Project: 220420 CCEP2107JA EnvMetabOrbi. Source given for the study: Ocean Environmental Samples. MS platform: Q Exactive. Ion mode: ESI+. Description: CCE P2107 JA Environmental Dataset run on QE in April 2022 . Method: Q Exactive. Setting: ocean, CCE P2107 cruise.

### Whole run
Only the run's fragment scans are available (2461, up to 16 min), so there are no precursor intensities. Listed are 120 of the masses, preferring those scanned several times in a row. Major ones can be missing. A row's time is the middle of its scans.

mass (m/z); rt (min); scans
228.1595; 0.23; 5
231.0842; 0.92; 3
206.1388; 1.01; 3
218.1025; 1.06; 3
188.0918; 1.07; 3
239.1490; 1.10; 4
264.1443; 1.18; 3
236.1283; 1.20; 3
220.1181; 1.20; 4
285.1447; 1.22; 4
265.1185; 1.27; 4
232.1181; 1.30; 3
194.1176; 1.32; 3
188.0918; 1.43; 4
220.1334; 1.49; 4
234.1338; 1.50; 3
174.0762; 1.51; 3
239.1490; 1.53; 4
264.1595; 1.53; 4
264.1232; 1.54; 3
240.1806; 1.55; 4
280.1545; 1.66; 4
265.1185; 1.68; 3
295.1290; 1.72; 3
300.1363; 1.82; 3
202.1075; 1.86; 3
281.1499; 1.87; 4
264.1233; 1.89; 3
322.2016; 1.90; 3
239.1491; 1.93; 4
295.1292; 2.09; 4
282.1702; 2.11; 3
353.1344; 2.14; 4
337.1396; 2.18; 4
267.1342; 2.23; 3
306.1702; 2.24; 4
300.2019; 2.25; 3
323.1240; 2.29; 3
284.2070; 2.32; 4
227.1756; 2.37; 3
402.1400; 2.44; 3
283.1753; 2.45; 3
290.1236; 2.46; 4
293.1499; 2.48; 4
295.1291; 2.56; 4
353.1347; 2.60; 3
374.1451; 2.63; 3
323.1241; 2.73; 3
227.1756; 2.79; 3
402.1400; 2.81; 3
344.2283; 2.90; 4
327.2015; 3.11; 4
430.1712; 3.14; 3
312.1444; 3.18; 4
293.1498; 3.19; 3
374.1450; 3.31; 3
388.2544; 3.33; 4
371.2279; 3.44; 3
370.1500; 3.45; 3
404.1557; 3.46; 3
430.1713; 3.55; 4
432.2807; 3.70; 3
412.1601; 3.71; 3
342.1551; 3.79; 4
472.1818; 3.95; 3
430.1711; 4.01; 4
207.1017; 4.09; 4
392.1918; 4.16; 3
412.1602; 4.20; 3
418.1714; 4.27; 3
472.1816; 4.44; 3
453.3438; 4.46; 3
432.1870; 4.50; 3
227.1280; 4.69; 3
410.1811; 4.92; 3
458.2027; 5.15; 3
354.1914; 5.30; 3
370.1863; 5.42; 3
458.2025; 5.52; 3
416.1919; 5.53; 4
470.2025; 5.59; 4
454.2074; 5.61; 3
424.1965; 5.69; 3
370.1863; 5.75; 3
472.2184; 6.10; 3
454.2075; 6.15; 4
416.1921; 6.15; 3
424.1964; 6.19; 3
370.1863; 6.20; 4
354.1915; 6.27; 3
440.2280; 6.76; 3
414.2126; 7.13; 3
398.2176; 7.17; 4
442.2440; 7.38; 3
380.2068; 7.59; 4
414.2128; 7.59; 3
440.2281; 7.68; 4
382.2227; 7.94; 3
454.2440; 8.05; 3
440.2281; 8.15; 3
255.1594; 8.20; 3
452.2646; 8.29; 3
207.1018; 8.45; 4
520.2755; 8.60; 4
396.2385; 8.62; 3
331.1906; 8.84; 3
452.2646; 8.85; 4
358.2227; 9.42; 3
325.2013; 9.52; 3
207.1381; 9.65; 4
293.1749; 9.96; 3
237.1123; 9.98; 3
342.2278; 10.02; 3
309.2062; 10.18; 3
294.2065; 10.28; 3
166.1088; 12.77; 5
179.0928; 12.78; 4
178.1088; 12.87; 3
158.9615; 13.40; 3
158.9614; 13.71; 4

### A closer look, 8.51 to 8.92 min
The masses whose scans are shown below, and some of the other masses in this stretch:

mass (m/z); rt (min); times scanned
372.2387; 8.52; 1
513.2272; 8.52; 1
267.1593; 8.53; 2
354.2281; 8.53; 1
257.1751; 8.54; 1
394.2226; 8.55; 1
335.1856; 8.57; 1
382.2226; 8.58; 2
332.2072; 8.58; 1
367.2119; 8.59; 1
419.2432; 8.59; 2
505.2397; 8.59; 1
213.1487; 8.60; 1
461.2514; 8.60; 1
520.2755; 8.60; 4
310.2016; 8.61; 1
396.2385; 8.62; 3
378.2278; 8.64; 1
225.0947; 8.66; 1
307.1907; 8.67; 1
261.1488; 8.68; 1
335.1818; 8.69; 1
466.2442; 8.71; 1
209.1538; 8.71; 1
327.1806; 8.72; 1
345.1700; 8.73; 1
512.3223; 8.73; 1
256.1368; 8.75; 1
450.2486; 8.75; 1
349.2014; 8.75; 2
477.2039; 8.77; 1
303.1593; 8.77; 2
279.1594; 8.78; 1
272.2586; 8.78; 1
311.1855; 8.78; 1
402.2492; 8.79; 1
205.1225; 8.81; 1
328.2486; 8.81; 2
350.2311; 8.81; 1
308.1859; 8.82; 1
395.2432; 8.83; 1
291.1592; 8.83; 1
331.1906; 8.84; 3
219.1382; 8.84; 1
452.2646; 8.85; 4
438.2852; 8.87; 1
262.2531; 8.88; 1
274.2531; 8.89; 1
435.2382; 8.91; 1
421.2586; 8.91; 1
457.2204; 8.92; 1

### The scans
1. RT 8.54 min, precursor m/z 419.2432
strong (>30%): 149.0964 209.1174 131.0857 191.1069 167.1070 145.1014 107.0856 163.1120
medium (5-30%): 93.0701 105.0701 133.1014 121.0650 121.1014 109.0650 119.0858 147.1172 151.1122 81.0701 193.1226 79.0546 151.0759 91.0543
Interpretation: Likely formula C24H34O6 ([M+H]+, ion C24H35O6+). Estimated probability 0.85.
Peak assignments: 79.0546 C6H7+; 81.0701 C6H9+; 91.0543 C7H7+; 93.0701 C7H9+; 105.0701 C8H9+; 107.0856 C8H11+; 109.0650 C7H9O+; 119.0858 C9H11+; 121.0650 C8H9O+; 121.1014 C9H13+; 131.0857 C10H11+; 133.1014 C10H13+; 145.1014 C11H13+; 147.1172 C11H15+; 149.0964 C10H13O+; 151.0759 C9H11O2+; 151.1122 C10H15O+; 163.1120 C11H15O+; 167.1070 C10H15O2+; 191.1069 C12H15O2+; 193.1226 C12H17O2+; 209.1174 C12H17O3+

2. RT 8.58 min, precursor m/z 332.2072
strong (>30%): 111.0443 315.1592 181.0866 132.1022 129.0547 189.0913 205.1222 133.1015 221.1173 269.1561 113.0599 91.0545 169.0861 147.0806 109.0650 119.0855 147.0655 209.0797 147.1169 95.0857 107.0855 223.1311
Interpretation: Tentative composition C16H30NO6+. A better scan would help confirm this. Estimated probability 0.82.
Peak assignments: 91.0545 C7H7+; 95.0857 C7H11+; 107.0855 C8H11+; 109.0650 C7H9O+; 111.0443 C6H7O2+; 113.0599 C6H9O2+; 119.0855 C9H11+; 129.0547 C6H9O3+; 133.1015 C10H13+; 147.0655 C6H11O4+; 147.0806 C10H11O+; 147.1169 C11H15+; 169.0861 C9H13O3+; 181.0866 C10H13O3+; 205.1222 C13H17O2+; 221.1173 C13H17O3+

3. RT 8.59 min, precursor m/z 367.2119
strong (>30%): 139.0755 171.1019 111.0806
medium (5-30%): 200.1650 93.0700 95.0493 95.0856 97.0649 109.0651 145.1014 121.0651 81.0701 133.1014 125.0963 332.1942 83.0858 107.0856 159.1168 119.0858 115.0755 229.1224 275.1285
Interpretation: Ion formula C20H31O6+; adduct and structure open. Estimated probability 1.00.
Peak assignments: 81.0701 C6H9+; 83.0858 C6H11+; 93.0700 C7H9+; 95.0493 C6H7O+; 95.0856 C7H11+; 97.0649 C6H9O+; 107.0856 C8H11+; 109.0651 C7H9O+; 111.0806 C7H11O+; 115.0755 C6H11O2+; 119.0858 C9H11+; 121.0651 C8H9O+; 125.0963 C8H13O+; 133.1014 C10H13+; 139.0755 C8H11O2+; 145.1014 C11H13+; 159.1168 C12H15+; 171.1019 C9H15O3+

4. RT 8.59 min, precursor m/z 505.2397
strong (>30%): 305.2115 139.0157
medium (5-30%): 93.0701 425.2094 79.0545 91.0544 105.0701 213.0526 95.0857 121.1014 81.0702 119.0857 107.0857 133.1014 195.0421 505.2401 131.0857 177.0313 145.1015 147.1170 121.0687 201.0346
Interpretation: Tentative composition C25H38NaO9+. This ion alone may not settle the call. Estimated probability 0.70.
Peak assignments: 79.0545 C6H7+; 81.0702 C6H9+; 91.0544 C7H7+; 93.0701 C7H9+; 95.0857 C7H11+; 105.0701 C8H9+; 107.0857 C8H11+; 119.0857 C9H11+; 121.1014 C9H13+; 131.0857 C10H11+; 133.1014 C10H13+; 145.1015 C11H13+; 147.1170 C11H15+; 195.0421 C11H8NaO2+; 213.0526 C11H10NaO3+; 305.2115 C19H29O3+; 505.2401 C25H38NaO9+ precursor

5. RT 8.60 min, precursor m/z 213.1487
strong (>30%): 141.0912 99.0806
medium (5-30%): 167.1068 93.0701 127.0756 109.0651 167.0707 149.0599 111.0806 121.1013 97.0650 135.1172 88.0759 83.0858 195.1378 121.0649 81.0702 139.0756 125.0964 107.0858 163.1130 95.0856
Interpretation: Ion formula C12H21O3+; adduct and structure open. Estimated probability 1.00.
Peak assignments: 81.0702 C6H9+; 83.0858 C6H11+; 93.0701 C7H9+; 95.0856 C7H11+; 97.0650 C6H9O+; 99.0806 C6H11O+; 107.0858 C8H11+; 109.0651 C7H9O+; 111.0806 C7H11O+; 121.1013 C9H13+ loss of C3H8O3; 125.0964 C8H13O+ loss of C4H8O2; 127.0756 C7H11O2+ loss of C5H10O; 135.1172 C10H15+ loss of C2H6O3; 139.0756 C8H11O2+ loss of C4H10O; 141.0912 C8H13O2+ loss of C4H8O; 167.1068 C10H15O2+ loss of C2H6O; 195.1378 C12H19O2+ loss of H2O

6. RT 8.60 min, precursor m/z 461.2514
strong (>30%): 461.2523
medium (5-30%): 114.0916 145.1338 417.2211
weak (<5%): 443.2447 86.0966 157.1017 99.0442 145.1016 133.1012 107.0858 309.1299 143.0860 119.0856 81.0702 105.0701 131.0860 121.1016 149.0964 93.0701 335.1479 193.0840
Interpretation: Low-mass fragments fit 157.1017 C12H13+, 149.0964 C10H13O+, 145.1338 C7H17N2O+, 145.1016 C11H13+, 143.0860 C11H11+, 133.1012 C10H13+, 131.0860 C10H11+, 121.1016 C9H13+, 119.0856 C9H11+, 114.0916 C6H12NO+, 107.0858 C8H11+, 105.0701 C8H9+, 99.0442 C5H7O2+, 93.0701 C7H9+, 86.0966 C5H12N+, 81.0702 C6H9+.

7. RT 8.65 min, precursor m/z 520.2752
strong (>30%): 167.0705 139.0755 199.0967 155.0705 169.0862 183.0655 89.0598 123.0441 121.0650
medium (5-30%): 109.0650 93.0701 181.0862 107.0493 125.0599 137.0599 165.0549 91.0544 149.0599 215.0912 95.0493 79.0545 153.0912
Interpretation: Likely formula C24H38O11 ([M+NH4]+, ion C24H42NO11+). Estimated probability 0.95.
Peak assignments: 79.0545 C6H7+; 89.0598 C4H9O2+; 91.0544 C7H7+; 93.0701 C7H9+; 95.0493 C6H7O+; 107.0493 C7H7O+; 109.0650 C7H9O+; 121.0650 C8H9O+; 123.0441 C7H7O2+; 125.0599 C7H9O2+; 137.0599 C8H9O2+; 139.0755 C8H11O2+; 149.0599 C9H9O2+; 153.0912 C9H13O2+; 155.0705 C8H11O3+; 165.0549 C9H9O3+; 167.0705 C9H11O3+; 169.0862 C9H13O3+; 181.0862 C10H13O3+; 183.0655 C9H11O4+; 199.0967 C10H15O4+; 215.0912 C10H15O5+

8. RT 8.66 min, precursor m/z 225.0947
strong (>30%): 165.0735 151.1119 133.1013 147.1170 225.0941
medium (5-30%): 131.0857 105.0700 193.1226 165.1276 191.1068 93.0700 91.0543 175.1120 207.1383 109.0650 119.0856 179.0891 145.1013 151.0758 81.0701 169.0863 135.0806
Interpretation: Tentative composition C12H17O2S+. Estimated probability 0.72.
Peak assignments: 81.0701 C6H9+; 91.0543 C7H7+; 93.0700 C7H9+; 105.0700 C8H9+; 109.0650 C7H9O+; 119.0856 C9H11+; 131.0857 C10H11+ loss of C2H6O2S; 133.1013 C10H13+ loss of C2H4O2S; 135.0806 C9H11O+ loss of C3H6OS; 145.1013 C11H13+ loss of CH4O2S; 147.1170 C11H15+ loss of CH2O2S; 151.0758 C9H11O2+ loss of C3H6S; 151.1119 C10H15O+ loss of C2H2OS; 165.0735 C10H13S+ loss of C2H4O2; 165.1276 C11H17O+ loss of COS; 175.1120 C12H15O+ loss of H2OS; 179.0891 C11H15S+ loss of CH2O2; 191.1068 C12H15O2+ loss of H2S; 193.1226 C12H17O2+ loss of S; 225.0941 C12H17O2S+ precursor

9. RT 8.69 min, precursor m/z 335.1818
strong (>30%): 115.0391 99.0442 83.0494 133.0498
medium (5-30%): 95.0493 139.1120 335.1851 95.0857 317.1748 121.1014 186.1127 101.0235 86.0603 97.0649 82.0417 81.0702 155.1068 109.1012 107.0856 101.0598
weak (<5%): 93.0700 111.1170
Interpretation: Best formula C14H26N2O7 as [M+H]+; not identified further.
Peak assignments: 81.0702 C6H9+; 83.0494 C5H7O+; 86.0603 C4H8NO+; 93.0700 C7H9+; 95.0493 C6H7O+; 95.0857 C7H11+; 97.0649 C6H9O+; 99.0442 C5H7O2+; 101.0235 C4H5O3+; 101.0598 C5H9O2+; 107.0856 C8H11+; 109.1012 C8H13+; 111.1170 C8H15+; 115.0391 C5H7O3+; 121.1014 C9H13+; 133.0498 C5H9O4+; 139.1120 C9H15O+; 155.1068 C9H15O2+; 186.1127 C9H16NO3+; 335.1851 C14H27N2O7+ precursor

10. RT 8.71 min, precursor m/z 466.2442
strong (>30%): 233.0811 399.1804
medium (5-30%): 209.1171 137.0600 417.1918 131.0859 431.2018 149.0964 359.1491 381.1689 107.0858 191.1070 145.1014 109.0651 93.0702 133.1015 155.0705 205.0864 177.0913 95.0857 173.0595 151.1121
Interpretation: Likely formula C24H32O8 ([M+NH4]+, ion C24H36NO8+). Estimated probability 0.96.
Peak assignments: 93.0702 C7H9+; 95.0857 C7H11+; 107.0858 C8H11+; 109.0651 C7H9O+; 131.0859 C10H11+; 133.1015 C10H13+; 137.0600 C8H9O2+; 145.1014 C11H13+; 149.0964 C10H13O+; 151.1121 C10H15O+; 155.0705 C8H11O3+; 173.0595 C11H9O2+; 177.0913 C11H13O2+; 191.1070 C12H15O2+; 205.0864 C12H13O3+; 209.1171 C12H17O3+; 233.0811 C13H13O4+; 381.1689 C23H25O5+; 399.1804 C23H27O6+; 417.1918 C23H29O7+

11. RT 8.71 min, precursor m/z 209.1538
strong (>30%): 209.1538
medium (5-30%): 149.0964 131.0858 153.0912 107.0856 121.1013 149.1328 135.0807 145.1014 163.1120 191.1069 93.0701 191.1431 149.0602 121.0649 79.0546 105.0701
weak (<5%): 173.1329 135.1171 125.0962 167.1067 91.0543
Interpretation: Ion formula C13H21O2+; adduct and structure open. Estimated probability 1.00.
Peak assignments: 79.0546 C6H7+; 91.0543 C7H7+; 93.0701 C7H9+; 105.0701 C8H9+; 107.0856 C8H11+; 121.0649 C8H9O+ loss of C5H12O; 121.1013 C9H13+ loss of C4H8O2; 125.0962 C8H13O+ loss of C5H8O; 131.0858 C10H11+; 135.0807 C9H11O+ loss of C4H10O; 135.1171 C10H15+ loss of C3H6O2; 145.1014 C11H13+; 149.0964 C10H13O+ loss of C3H8O; 149.1328 C11H17+ loss of C2H4O2; 153.0912 C9H13O2+ loss of C4H8; 163.1120 C11H15O+ loss of C2H6O; 167.1067 C10H15O2+ loss of C3H6; 173.1329 C13H17+ loss of 2 H2O; 191.1431 C13H19O+ loss of H2O; 209.1538 C13H21O2+ precursor

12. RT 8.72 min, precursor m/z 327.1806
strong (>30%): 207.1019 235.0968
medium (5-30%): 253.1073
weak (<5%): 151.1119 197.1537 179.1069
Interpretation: Likely formula C17H26O6 ([M+H]+, ion C17H27O6+). Estimated probability 0.86.
Peak assignments: 151.1119 C10H15O+; 197.1537 C12H21O2+; 207.1019 C12H15O3+; 253.1073 C13H17O5+ loss of C4H10O

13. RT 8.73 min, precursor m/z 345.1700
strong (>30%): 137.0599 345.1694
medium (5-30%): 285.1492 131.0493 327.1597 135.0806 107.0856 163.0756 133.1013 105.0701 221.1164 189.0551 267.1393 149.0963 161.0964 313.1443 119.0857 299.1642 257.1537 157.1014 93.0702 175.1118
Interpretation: Ion formula C20H25O5+; adduct and structure open. Estimated probability 0.99.
Peak assignments: 93.0702 C7H9+; 105.0701 C8H9+; 107.0856 C8H11+; 119.0857 C9H11+; 131.0493 C9H7O+; 133.1013 C10H13+; 135.0806 C9H11O+; 137.0599 C8H9O2+; 149.0963 C10H13O+; 157.1014 C12H13+; 161.0964 C11H13O+; 163.0756 C10H11O2+; 175.1118 C12H15O+; 189.0551 C11H9O3+; 257.1537 C17H21O2+ loss of C3H4O3; 285.1492 C18H21O3+ loss of C2H4O2; 299.1642 C19H23O3+ loss of CH2O2; 313.1443 C19H21O4+ loss of CH4O; 327.1597 C20H23O4+ loss of H2O; 345.1694 C20H25O5+ precursor

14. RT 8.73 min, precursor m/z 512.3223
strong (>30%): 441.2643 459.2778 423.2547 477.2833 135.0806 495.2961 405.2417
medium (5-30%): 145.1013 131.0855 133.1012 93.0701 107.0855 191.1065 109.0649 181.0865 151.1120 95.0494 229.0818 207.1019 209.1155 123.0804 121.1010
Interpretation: Likely formula C27H42O8 ([M+NH4]+, ion C27H46NO8+). Estimated probability 0.95.
Peak assignments: 93.0701 C7H9+; 95.0494 C6H7O+; 107.0855 C8H11+; 109.0649 C7H9O+; 121.1010 C9H13+; 123.0804 C8H11O+; 131.0855 C10H11+; 133.1012 C10H13+; 135.0806 C9H11O+; 145.1013 C11H13+; 151.1120 C10H15O+; 181.0865 C10H13O3+; 191.1065 C12H15O2+; 207.1019 C12H15O3+; 441.2643 C27H37O5+; 495.2961 C27H43O8+ loss of NH3

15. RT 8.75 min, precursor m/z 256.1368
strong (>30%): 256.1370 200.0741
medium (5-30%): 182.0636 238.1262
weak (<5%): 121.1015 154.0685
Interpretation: Ion formula C13H22NO2S+; adduct and structure open. Estimated probability 1.00.
Peak assignments: 121.1015 C9H13+; 154.0685 C8H12NS+; 182.0636 C9H12NOS+ loss of C4H10O; 200.0741 C9H14NO2S+ loss of C4H8; 238.1262 C13H20NOS+ loss of H2O; 256.1370 C13H22NO2S+ precursor

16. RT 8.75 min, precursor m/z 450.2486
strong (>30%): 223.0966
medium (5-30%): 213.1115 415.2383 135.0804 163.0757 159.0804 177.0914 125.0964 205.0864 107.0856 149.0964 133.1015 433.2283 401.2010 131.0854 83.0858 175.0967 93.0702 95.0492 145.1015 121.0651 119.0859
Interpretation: Likely formula C24H32O7 ([M+NH4]+, ion C24H36NO7+). Estimated probability 0.95.
Peak assignments: 83.0858 C6H11+; 93.0702 C7H9+; 95.0492 C6H7O+; 107.0856 C8H11+; 119.0859 C9H11+; 121.0651 C8H9O+; 125.0964 C8H13O+; 131.0854 C10H11+; 133.1015 C10H13+; 135.0804 C9H11O+; 145.1015 C11H13+; 149.0964 C10H13O+; 159.0804 C11H11O+; 163.0757 C10H11O2+; 175.0967 C8H15O4+; 177.0914 C11H13O2+; 205.0864 C12H13O3+; 213.1115 C11H17O4+; 223.0966 C12H15O4+

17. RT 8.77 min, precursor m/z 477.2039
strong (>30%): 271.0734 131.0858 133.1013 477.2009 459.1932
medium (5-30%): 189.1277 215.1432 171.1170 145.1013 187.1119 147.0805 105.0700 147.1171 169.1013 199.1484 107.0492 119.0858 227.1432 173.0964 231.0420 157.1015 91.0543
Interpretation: Formula candidates: C25H34O7P+ 0.85. The first would be C25H33O7P as [M+H]+. Under C25H34O7P+: assigned ions: 459.1932 C25H32O6P+, 271.0734 C12H16O5P+, 231.0420 C9H12O5P+, 227.1432 C16H19O+, 215.1432 C15H19O+, 199.1484 C15H19+, 189.1277 C13H17O+, 187.1119 C13H15O+, 173.0964 C12H13O+, 171.1170 C13H15+, 169.1013 C13H13+, 157.1015 C12H13+, 147.1171 C11H15+, 147.0805 C10H11O+, 145.1013 C11H13+, 133.1013 C10H13+, 131.0858 C10H11+, 119.0858 C9H11+, 107.0492 C7H7O+, 105.0700 C8H9+, 91.0543 C7H7+. Mass differences fit H2O to 459.1932.

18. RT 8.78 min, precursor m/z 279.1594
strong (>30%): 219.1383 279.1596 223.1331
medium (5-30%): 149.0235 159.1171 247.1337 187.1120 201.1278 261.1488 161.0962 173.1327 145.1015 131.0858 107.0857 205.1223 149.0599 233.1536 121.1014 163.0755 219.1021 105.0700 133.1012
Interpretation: Ion formula C16H23O4+; adduct and structure open. Estimated probability 1.00.
Peak assignments: 105.0700 C8H9+; 107.0857 C8H11+; 121.1014 C9H13+; 131.0858 C10H11+; 133.1012 C10H13+; 145.1015 C11H13+; 149.0235 C8H5O3+; 149.0599 C9H9O2+; 159.1171 C12H15+; 161.0962 C11H13O+; 163.0755 C10H11O2+; 173.1327 C13H17+; 187.1120 C13H15O+ loss of C3H8O3; 201.1278 C14H17O+ loss of C2H6O3; 205.1223 C13H17O2+ loss of C3H6O2; 219.1021 C13H15O3+ loss of C3H8O; 219.1383 C14H19O2+ loss of C2H4O2; 223.1331 C13H19O3+ loss of C3H4O; 233.1536 C15H21O2+ loss of CH2O2; 247.1337 C15H19O3+ loss of CH4O; 261.1488 C16H21O3+ loss of H2O; 279.1596 C16H23O4+ precursor

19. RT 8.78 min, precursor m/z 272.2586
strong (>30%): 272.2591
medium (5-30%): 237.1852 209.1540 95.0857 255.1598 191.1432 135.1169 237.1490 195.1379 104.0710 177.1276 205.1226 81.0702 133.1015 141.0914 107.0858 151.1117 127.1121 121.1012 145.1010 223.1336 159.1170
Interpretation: Tentative composition C16H34NO2+.

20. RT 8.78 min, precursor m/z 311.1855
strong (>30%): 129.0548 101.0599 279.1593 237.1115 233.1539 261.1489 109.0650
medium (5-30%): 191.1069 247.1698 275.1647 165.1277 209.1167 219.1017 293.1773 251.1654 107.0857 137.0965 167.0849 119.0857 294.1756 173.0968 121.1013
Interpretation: Ion formula C17H27O5+; adduct and structure open. Estimated probability 0.91.
Peak assignments: 101.0599 C5H9O2+; 107.0857 C8H11+; 109.0650 C7H9O+; 119.0857 C9H11+; 121.1013 C9H13+; 129.0548 C6H9O3+; 137.0965 C9H13O+; 165.1277 C11H17O+; 167.0849 C13H11+; 191.1069 C12H15O2+; 209.1167 C12H17O3+; 233.1539 C15H21O2+ loss of C2H6O3; 237.1115 C13H17O4+ loss of C4H10O; 247.1698 C16H23O2+ loss of CH2O2 + H2O; 251.1654 C15H23O3+ loss of C2H4O2; 261.1489 C16H21O3+; 275.1647 C17H23O3+ loss of 2 H2O; 279.1593 C16H23O4+ loss of CH4O

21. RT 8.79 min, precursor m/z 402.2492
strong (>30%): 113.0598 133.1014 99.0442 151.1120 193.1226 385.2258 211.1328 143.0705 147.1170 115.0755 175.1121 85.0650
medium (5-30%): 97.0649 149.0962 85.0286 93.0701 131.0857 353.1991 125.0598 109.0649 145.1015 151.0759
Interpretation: Likely formula C20H32O7 ([M+NH4]+, ion C20H36NO7+). Estimated probability 0.99.
Peak assignments: 85.0286 C4H5O2+; 85.0650 C5H9O+; 93.0701 C7H9+; 97.0649 C6H9O+; 99.0442 C5H7O2+; 109.0649 C7H9O+; 113.0598 C6H9O2+; 115.0755 C6H11O2+; 125.0598 C7H9O2+; 131.0857 C10H11+; 133.1014 C10H13+; 143.0705 C7H11O3+; 145.1015 C11H13+; 147.1170 C11H15+; 149.0962 C10H13O+; 151.0759 C9H11O2+; 151.1120 C10H15O+; 175.1121 C12H15O+; 193.1226 C12H17O2+; 211.1328 C12H19O3+

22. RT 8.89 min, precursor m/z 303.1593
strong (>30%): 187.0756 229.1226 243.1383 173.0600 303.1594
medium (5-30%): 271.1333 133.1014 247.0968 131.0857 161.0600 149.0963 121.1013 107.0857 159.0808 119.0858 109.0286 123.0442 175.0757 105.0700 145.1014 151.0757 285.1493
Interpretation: Ion formula C18H23O4+; adduct and structure open. Estimated probability 1.00.
Peak assignments: 105.0700 C8H9+; 107.0857 C8H11+; 109.0286 C6H5O2+; 119.0858 C9H11+; 121.1013 C9H13+; 123.0442 C7H7O2+; 131.0857 C10H11+; 133.1014 C10H13+; 145.1014 C11H13+; 149.0963 C10H13O+; 151.0757 C9H11O2+; 159.0808 C11H11O+; 161.0600 C10H9O2+; 173.0600 C11H9O2+; 175.0757 C11H11O2+; 187.0756 C12H11O2+; 229.1226 C15H17O2+ loss of C3H6O2; 243.1383 C16H19O2+ loss of C2H4O2; 247.0968 C14H15O4+ loss of C4H8; 271.1333 C17H19O3+ loss of CH4O; 285.1493 C18H21O3+ loss of H2O; 303.1594 C18H23O4+ precursor

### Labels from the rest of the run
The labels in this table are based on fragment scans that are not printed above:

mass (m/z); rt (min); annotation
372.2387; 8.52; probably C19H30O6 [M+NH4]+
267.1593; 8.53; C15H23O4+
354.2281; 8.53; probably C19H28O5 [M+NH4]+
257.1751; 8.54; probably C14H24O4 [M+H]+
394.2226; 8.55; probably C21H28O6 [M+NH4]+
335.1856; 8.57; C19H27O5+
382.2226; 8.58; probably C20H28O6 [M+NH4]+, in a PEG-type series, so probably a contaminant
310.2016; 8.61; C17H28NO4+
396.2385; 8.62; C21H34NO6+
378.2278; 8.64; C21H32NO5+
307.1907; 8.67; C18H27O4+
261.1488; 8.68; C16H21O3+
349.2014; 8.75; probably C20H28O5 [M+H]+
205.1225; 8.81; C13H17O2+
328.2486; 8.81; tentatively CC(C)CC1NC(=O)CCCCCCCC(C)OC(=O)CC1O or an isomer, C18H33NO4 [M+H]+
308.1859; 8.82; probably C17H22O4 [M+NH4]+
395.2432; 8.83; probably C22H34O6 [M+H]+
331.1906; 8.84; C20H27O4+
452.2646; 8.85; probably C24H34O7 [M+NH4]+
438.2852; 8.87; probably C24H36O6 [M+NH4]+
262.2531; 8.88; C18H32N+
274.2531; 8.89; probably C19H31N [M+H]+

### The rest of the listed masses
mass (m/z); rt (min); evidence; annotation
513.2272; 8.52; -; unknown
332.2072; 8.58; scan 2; tentatively C16H30NO6+
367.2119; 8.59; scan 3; C20H31O6+
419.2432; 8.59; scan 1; probably C24H34O6 [M+H]+
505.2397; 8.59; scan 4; tentatively C25H38NaO9+
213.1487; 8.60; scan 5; C12H21O3+
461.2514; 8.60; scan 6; unknown
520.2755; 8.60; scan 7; probably C24H38O11 [M+NH4]+
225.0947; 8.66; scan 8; tentatively C12H17O2S+
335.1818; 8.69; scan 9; probably C14H26N2O7 [M+H]+
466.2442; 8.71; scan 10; probably C24H32O8 [M+NH4]+
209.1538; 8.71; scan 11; C13H21O2+
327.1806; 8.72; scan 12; probably C17H26O6 [M+H]+
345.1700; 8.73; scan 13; C20H25O5+
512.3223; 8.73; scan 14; probably C27H42O8 [M+NH4]+
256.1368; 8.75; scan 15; C13H22NO2S+
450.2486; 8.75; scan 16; probably C24H32O7 [M+NH4]+
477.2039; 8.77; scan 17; unknown
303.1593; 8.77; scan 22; C18H23O4+
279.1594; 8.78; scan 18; C16H23O4+
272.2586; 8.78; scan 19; tentatively C16H34NO2+
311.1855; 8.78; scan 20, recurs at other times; C17H27O5+ (perhaps background, or a peak's tail)
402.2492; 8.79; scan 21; probably C20H32O7 [M+NH4]+
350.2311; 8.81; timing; probably [M+Na]+ of the molecule that gives 328.2486 (tentatively CC(C)CC1NC(=O)CCCCCCCC(C)OC(=O)CC1O or an isomer)
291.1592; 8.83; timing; probably [M+H]+ of the molecule that gives 308.1859 (C17H22O4)
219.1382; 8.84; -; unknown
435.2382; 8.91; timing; probably [M+H]+ of the molecule that gives 452.2646 (C24H34O7)
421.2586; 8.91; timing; probably [M+H]+ of the molecule that gives 438.2852 (C24H36O6)
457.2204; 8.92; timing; probably [M+Na]+ of the molecule that gives 452.2646 (C24H34O7)

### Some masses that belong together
- At 8.81 min, 2 masses probably come from one molecule, tentatively CC(C)CC1NC(=O)CCCCCCCC(C)OC(=O)CC1O or an isomer (C18H33NO4): 328.2486 [M+H]+ and 350.2311 [M+Na]+.
- At 8.82 min, 2 masses probably come from one molecule, C17H22O4: 308.1859 [M+NH4]+ and 291.1592 [M+H]+.
- At 8.85 min, 3 masses probably come from one molecule, C24H34O7: 452.2646 [M+NH4]+, 435.2382 [M+H]+ and 457.2204 [M+Na]+.
- At 8.87 min, 2 masses probably come from one molecule, C24H36O6: 438.2852 [M+NH4]+ and 421.2586 [M+H]+.